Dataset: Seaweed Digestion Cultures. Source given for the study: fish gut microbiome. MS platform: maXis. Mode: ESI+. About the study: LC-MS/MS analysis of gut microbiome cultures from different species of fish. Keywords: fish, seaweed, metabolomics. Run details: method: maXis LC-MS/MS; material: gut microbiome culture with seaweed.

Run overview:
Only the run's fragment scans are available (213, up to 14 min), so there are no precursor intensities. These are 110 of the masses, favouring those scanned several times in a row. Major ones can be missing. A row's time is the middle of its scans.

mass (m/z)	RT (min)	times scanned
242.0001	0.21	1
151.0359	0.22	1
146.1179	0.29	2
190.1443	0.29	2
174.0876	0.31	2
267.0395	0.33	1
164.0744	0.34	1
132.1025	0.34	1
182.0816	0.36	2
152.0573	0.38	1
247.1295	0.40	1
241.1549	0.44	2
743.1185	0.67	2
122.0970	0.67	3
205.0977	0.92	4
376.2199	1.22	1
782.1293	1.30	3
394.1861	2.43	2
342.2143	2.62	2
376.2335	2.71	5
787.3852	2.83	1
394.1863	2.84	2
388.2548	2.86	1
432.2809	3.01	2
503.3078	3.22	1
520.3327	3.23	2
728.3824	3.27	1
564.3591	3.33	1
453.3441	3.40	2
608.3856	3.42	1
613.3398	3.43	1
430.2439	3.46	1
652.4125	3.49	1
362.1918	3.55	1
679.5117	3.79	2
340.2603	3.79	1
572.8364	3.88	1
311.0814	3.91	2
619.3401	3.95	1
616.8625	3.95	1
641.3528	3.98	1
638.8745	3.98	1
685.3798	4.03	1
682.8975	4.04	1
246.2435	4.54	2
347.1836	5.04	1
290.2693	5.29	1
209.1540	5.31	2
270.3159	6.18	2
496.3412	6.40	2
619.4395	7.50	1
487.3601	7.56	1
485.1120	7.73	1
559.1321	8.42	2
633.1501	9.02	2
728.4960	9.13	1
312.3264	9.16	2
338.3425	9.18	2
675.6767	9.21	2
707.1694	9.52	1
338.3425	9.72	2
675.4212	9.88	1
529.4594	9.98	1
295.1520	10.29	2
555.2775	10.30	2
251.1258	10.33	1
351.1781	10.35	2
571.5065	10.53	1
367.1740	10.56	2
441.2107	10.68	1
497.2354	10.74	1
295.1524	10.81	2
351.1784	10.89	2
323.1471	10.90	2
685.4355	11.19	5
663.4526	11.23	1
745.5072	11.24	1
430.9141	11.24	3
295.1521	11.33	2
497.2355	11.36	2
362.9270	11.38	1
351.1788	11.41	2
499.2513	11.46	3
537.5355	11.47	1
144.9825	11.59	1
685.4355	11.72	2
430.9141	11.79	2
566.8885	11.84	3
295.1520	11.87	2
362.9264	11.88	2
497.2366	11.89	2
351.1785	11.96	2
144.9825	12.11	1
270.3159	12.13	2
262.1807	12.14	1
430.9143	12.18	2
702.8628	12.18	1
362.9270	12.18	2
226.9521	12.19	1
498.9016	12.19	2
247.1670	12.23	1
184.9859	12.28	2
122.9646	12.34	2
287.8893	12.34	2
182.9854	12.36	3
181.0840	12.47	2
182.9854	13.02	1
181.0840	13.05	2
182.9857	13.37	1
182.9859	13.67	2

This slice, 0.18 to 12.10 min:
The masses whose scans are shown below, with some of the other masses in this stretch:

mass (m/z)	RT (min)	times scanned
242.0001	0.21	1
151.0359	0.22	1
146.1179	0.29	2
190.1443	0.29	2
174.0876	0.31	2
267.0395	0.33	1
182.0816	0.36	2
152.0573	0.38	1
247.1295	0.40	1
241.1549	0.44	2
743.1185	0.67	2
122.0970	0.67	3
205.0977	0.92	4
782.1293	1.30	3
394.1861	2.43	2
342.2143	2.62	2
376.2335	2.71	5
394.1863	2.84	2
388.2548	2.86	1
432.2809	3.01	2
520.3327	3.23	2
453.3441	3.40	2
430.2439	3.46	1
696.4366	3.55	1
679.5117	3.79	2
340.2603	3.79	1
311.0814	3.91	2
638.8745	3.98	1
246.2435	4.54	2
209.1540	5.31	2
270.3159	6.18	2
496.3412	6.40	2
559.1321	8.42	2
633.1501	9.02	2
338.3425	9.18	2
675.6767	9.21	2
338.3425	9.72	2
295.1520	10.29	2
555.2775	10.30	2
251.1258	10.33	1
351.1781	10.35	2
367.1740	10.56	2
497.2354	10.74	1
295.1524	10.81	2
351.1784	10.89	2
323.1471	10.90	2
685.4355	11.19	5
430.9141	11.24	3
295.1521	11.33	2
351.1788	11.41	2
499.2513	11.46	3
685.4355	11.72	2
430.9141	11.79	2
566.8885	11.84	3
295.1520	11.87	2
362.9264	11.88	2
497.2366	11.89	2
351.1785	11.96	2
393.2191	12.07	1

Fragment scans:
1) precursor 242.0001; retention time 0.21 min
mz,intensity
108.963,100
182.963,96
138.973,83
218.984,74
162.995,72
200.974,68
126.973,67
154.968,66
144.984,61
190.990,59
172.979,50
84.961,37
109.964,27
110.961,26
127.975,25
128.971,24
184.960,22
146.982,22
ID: Reads as inorganic or metal-containing ion. Estimated probability 0.80.

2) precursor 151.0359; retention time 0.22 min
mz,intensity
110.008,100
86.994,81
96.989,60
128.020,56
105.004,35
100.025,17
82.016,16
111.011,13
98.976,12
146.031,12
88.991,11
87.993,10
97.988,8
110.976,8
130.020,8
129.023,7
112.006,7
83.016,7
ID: Likely magnesium adduct ion: MgC5H7N2O2+. Estimated probability 0.53.

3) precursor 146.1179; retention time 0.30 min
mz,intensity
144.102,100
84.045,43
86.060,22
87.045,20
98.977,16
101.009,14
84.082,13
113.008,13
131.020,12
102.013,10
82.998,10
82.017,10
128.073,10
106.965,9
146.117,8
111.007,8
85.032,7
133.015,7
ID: The ion is C7H16NO2+.

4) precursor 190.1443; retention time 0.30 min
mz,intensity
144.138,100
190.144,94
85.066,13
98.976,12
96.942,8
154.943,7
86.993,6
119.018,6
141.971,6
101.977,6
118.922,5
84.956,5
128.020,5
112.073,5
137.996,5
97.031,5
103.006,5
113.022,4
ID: C9H20NO3+; most likely C9H19NO3 as [M+H]+. No structure assigned. Estimated probability 0.78. Class: Carboxylic acids and derivatives.
Peak assignments:
  190.144: precursor
  144.138: C8H18NO+
  85.066: C5H9O+

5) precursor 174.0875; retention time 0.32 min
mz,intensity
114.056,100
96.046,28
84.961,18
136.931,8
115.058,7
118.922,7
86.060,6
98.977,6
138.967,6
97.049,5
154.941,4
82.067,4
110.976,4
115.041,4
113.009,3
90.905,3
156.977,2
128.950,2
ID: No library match. Ranked ion formulas (unconfirmed): C6H12N3O3+, score 0.16. Fragments with one fitting formula: 114.056 C5H8NO2+, 86.060 C4H8NO+.

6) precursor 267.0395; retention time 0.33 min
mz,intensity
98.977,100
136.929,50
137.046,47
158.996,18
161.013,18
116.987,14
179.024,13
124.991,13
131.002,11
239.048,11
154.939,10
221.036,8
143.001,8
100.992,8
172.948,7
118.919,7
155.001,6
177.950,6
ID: Reads as metal adduct ion. Estimated probability 0.59.

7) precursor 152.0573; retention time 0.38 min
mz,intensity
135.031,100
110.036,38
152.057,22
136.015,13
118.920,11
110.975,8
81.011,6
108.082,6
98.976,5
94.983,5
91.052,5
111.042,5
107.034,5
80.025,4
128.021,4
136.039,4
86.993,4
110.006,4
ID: The ion is C5H6N5O+. A better scan would help confirm this. Estimated probability 0.96.
Peak assignments:
  152.057: precursor
  135.031: C5H3N4O+
  110.036: C4H4N3O+
  80.025: C3H2N3+

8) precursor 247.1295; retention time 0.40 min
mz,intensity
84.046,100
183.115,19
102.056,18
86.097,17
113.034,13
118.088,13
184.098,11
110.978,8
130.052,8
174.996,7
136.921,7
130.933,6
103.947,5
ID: C10H19N2O5+; most likely C10H18N2O5 as [M+H]+. No structure assigned. Estimated probability 0.81. Class: Carboxylic acids and derivatives.
Ranked candidates for C10H18N2O5 [M+H]+:
  2-amino-5-[[(1S)-1-carboxybutyl]amino]-5-oxopentanoic acid, CCCC(NC(=O)CCC(N)C(=O)O)C(=O)O, p=0.19
  gamma-glutamylvaline, CC(C)C(NC(=O)CCC(N)C(=O)O)C(=O)O, p=0.18
  not listed, p=0.63
Peak assignments:
  184.098: C9H14NO3+
  183.115: C9H15N2O2+
  130.052: C5H8NO3+
  118.088: C5H12NO2+
  113.034: C4H5N2O2+
  102.056: C4H8NO2+
  86.097: C5H12N+
  84.046: C4H6NO+

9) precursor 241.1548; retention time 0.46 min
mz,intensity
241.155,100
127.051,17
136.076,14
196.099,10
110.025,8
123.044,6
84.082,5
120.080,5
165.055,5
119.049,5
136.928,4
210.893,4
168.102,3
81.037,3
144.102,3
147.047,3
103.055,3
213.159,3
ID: C12H21N2O3+; most likely C12H20N2O3 as [M+H]+. No structure assigned. Estimated probability 0.74.
Peak assignments:
  241.155: precursor
  213.159: C11H21N2O2+
  196.099: C10H14NO3+
  168.102: C9H14NO2+
  144.102: C7H14NO2+
  136.076: C8H10NO+
  127.051: C5H7N2O2+
  123.044: C7H7O2+
  120.080: C8H10N+
  119.049: C8H7O+
  110.025: C5H4NO2+
  103.055: C8H7+
  84.082: C5H10N+

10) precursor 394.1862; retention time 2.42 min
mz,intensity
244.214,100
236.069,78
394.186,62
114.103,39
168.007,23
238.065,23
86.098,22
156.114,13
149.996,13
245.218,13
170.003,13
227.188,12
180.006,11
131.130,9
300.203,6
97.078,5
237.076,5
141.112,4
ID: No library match. No confident formula. Fragments with one fitting formula: 131.130 C5H15N4+, 86.098 C5H12N+.

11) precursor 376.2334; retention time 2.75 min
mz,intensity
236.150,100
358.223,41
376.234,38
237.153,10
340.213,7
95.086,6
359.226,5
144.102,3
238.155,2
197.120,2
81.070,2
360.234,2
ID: Tentatively the lipid LDGTS 8:1;O (C18H33NO7, [M+H]+). Estimated probability 0.66.
Peak assignments:
  376.234: precursor
  358.223: C18H32NO6+
  340.213: C18H30NO5+
  236.150: C10H22NO5+
  95.086: C7H11+

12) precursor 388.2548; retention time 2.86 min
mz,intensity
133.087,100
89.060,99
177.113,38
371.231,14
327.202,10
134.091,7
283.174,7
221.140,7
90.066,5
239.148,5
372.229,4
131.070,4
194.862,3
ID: [M+NH4]+ of C16H34O9, probably Octaethylene glycol, OCCOCCOCCOCCOCCOCCOCCOCCO. Estimated probability 0.89. Class: Organooxygen compounds.
Ranked candidates for C16H34O9 [M+NH4]+:
  Octaethylene glycol, OCCOCCOCCOCCOCCOCCOCCOCCO, p=0.89
  not listed, p=0.11
Peak assignments:
  371.231: C16H35O9+
  327.202: C14H31O8+ (*OCCOCCOCCOCCOCCOCCOCCO)
  283.174: C12H27O7+ (*OCCOCCOCCOCCOCCOCCO)
  239.148: C10H23O6+ (*OCCOCCOCCOCCOCCO)
  177.113: C8H17O4+ (*CCOCCOCCOCCO)
  133.087: C6H13O3+ (*CCOCCOCCO)
  89.060: C4H9O2+ (*CCOCCO)

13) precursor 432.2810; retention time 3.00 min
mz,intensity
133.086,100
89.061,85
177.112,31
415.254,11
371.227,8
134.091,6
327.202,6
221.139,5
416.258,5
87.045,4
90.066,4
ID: [M+NH4]+ of C18H38O10, probably Nonaethylene glycol, OCCOCCOCCOCCOCCOCCOCCOCCOCCO. Estimated probability 0.88. Class: Organooxygen compounds.
Ranked candidates for C18H38O10 [M+NH4]+:
  Nonaethylene glycol, OCCOCCOCCOCCOCCOCCOCCOCCOCCO, p=0.88
  not listed, p=0.12
Peak assignments:
  415.254: C18H39O10+
  371.227: C16H35O9+ (*OCCOCCOCCOCCOCCOCCOCCOCCO)
  327.202: C14H31O8+ (*OCCOCCOCCOCCOCCOCCOCCO)
  221.139: C10H21O5+ (*CCOCCOCCOCCOCCO)
  177.112: C8H17O4+ (*CCOCCOCCOCCO)
  133.086: C6H13O3+ (*CCOCCOCCO)
  89.061: C4H9O2+ (*CCOCCO)
  87.045: C4H7O2+

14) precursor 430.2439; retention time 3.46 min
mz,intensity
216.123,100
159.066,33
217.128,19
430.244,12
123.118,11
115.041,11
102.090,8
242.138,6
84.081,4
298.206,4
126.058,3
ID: [M+H]+ of C21H35NO8, probably COC(=O)CCC(=O)OCCN1C(C)(C)CC(OC(=O)CCC(=O)OC)CC1(C)C. Estimated probability 0.78. Class: Carboxylic acids and derivatives.
Ranked candidates for C21H35NO8 [M+H]+:
  COC(=O)CCC(=O)OCCN1C(C)(C)CC(OC(=O)CCC(=O)OC)CC1(C)C, p=0.78
  not listed, p=0.22
Peak assignments:
  430.244: precursor
  242.138: C12H20NO4+
  216.123: C10H18NO4+
  159.066: C7H11O4+ (*CCOC(=O)CCC(=O)OC)
  123.118: C9H15+
  115.041: C5H7O3+ (*C(=O)CCC(=O)OC)
  84.081: C5H10N+ tetrahydropyridinium (piperidine type)

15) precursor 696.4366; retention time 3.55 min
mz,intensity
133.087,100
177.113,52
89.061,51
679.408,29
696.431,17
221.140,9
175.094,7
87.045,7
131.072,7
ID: [M+NH4]+ of C30H62O16, probably HO-PEG15-OH, OCCOCCOCCOCCOCCOCCOCCOCCOCCOCCOCCOCCOCCOCCOCCO. Estimated probability 0.87. Class: Organooxygen compounds.
Ranked candidates for C30H62O16 [M+NH4]+:
  HO-PEG15-OH, OCCOCCOCCOCCOCCOCCOCCOCCOCCOCCOCCOCCOCCOCCOCCO, p=0.87
  not listed, p=0.13
Peak assignments:
  679.408: C30H63O16+
  221.140: C10H21O5+ (*CCOCCOCCOCCOCCO)
  177.113: C8H17O4+ (*CCOCCOCCOCCO)
  133.087: C6H13O3+ (*CCOCCOCCO)
  131.072: C6H11O3+
  89.061: C4H9O2+ (*CCOCCO)
  87.045: C4H7O2+

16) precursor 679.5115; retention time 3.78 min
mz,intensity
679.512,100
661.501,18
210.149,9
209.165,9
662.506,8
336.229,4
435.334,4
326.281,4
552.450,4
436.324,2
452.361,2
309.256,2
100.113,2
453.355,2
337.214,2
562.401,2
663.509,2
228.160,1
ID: Tentatively O=C1CCCCC(=O)NCCCCCCNC(=O)CCCCC(=O)NCCCCCCNC(=O)CCCCC(=O)NCCCCCCN1 (C36H66N6O6, [M+H]+). Estimated probability 0.60.
Ranked candidates for C36H66N6O6 [M+H]+:
  O=C1CCCCC(=O)NCCCCCCNC(=O)CCCCC(=O)NCCCCCCNC(=O)CCCCC(=O)NCCCCCCN1, p=0.60
  not listed, p=0.40
Peak assignments:
  679.512: precursor
  661.501: C36H65N6O5+
  562.401: C30H52N5O5+
  452.361: C24H46N5O3+
  336.229: C18H30N3O3+
  326.281: C18H36N3O2+
  309.256: C18H33N2O2+
  228.160: C12H22NO3+
  210.149: C12H20NO2+
  209.165: C12H21N2O+
  100.113: C6H14N+

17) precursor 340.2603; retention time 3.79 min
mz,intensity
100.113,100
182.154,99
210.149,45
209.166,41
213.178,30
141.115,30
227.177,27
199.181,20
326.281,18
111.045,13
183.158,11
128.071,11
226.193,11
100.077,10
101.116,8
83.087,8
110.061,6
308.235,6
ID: Best ion formula, uncertain: C18H34N3O3+. Estimated probability 0.61.
Ranked candidates for C18H33N3O3 [M+H]+:
  O=C1CCCCCNC(=O)CCCCC(=O)NCCCCCCN1 (in silico), p=0.23
  not listed, p=0.77
Peak assignments:
  308.235: C17H30N3O2+
  227.177: C12H23N2O2+
  226.193: C12H24N3O+
  210.149: C12H20NO2+
  209.166: C12H21N2O+
  199.181: C11H23N2O+
  182.154: C11H20NO+
  128.071: C6H10NO2+
  111.045: C6H7O2+
  110.061: C6H8NO+
  100.113: C6H14N+
  100.077: C5H10NO+
  83.087: C6H11+

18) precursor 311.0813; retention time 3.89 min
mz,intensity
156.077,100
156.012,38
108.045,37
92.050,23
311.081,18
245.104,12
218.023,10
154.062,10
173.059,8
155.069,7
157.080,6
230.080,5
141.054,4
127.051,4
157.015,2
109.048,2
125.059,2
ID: [M+H]+ of C12H14N4O4S, probably Sulfadimethoxine, COc1cc(NS(=O)(=O)c2ccc(N)cc2)nc(OC)n1. Estimated probability 0.79. Class: Benzene and substituted derivatives.
Ranked candidates for C12H14N4O4S [M+H]+:
  Sulfadimethoxine, COc1cc(NS(=O)(=O)c2ccc(N)cc2)nc(OC)n1, p=0.79
  sulphamoprine, COc1cc(OC)nc(NS(=O)(=O)c2ccc(N)cc2)n1, p=0.09
  Sulfadoxine, COc1ncnc(NS(=O)(=O)c2ccc(N)cc2)c1OC, p=0.05
  not listed, p=0.07
Peak assignments:
  311.081: precursor
  245.104: C12H13N4O2+
  218.023: C6H8N3O4S+ (*S(=O)(=O)Nc1cc(OC)nc(OC)n1)
  156.077: C6H10N3O2+ (*Nc1cc(OC)nc(OC)n1)
  156.012: C6H6NO2S+ (*S(=O)(=O)c1ccc(N)cc1)
  154.062: C6H8N3O2+ (*Nc1cc(OC)nc(OC)n1)
  108.045: C6H6NO+
  92.050: C6H6N+ (*c1ccc(N)cc1)

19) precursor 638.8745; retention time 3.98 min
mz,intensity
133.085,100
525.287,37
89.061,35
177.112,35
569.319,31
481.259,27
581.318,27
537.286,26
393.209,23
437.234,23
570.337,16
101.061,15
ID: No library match. No confident formula. Fragments with one fitting formula: 101.061 C5H9O2+, 89.061 C4H9O2+.

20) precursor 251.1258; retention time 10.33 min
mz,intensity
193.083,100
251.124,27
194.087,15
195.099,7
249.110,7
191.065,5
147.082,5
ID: C12H20NaO4+; most likely C12H20O4 as [M+Na]+. No structure assigned. Estimated probability 0.72.
Peak assignments:
  251.124: precursor
  195.099: C9H16NaO3+
  193.083: C9H14NaO3+
  147.082: C10H11O+

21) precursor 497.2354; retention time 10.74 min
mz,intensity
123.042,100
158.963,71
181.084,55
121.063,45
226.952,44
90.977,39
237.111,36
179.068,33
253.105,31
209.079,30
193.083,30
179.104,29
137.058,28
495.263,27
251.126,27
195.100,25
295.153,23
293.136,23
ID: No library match. No confident formula.

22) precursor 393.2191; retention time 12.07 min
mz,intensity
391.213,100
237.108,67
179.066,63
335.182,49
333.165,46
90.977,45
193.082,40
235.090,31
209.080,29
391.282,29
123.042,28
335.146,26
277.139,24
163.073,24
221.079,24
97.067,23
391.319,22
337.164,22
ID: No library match. No confident formula. Fragments with one fitting formula: 97.067 C6H9O+.

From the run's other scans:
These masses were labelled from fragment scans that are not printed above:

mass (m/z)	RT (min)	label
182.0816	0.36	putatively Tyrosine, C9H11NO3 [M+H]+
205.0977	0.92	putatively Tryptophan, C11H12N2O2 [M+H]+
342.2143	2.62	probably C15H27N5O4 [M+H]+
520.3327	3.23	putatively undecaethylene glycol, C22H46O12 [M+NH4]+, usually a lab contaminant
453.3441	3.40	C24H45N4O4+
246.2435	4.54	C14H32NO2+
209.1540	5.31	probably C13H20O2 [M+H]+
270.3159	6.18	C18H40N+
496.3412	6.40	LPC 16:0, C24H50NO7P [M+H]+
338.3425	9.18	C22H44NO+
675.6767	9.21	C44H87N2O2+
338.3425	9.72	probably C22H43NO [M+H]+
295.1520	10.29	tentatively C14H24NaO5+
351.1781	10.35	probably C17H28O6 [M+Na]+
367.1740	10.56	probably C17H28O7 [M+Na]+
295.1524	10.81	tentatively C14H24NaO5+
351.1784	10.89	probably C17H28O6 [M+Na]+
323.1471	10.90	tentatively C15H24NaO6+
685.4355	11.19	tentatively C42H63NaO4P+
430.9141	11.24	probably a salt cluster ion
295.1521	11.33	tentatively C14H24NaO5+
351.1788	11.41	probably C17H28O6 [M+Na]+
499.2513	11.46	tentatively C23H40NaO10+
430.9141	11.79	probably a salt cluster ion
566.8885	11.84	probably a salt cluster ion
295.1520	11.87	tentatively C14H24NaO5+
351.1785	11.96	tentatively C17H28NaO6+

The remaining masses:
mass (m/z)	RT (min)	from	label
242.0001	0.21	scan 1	probably an inorganic or metal-containing ion
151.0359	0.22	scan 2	probably a magnesium adduct ion
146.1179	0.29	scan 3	probably C7H16NO2+
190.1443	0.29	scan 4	probably C9H19NO3 [M+H]+
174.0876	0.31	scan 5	not assigned
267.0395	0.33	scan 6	probably a metal adduct ion
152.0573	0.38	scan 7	probably C5H6N5O+
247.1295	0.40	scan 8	probably C10H18N2O5 [M+H]+
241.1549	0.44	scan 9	probably C12H20N2O3 [M+H]+
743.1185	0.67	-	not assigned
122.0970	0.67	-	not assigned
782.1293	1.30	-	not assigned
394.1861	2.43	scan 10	not assigned
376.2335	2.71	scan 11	tentatively LDGTS 8:1;O, C18H33NO7 [M+H]+
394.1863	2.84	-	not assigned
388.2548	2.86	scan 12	likely Octaethylene glycol, C16H34O9 [M+NH4]+, usually a lab contaminant
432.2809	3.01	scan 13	likely Nonaethylene glycol, C18H38O10 [M+NH4]+, usually a lab contaminant
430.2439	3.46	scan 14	likely COC(=O)CCC(=O)OCCN1C(C)(C)CC(OC(=O)CCC(=O)OC)CC1(C)C, C21H35NO8 [M+H]+, usually a lab contaminant
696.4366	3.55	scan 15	likely HO-PEG15-OH, C30H62O16 [M+NH4]+, usually a lab contaminant
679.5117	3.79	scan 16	tentatively O=C1CCCCC(=O)NCCCCCCNC(=O)CCCCC(=O)NCCCCCCNC(=O)CCCCC(=O)NCCCCCCN1, C36H66N6O6 [M+H]+, usually a lab contaminant
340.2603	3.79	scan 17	tentatively C18H34N3O3+
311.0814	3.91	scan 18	likely Sulfadimethoxine, C12H14N4O4S [M+H]+, often an added standard
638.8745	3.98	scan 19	not assigned
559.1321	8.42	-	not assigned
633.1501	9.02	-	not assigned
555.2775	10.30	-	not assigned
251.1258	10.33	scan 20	probably C12H20O4 [M+Na]+
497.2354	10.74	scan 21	not assigned
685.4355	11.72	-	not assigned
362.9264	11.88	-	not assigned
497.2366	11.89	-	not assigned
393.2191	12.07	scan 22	not assigned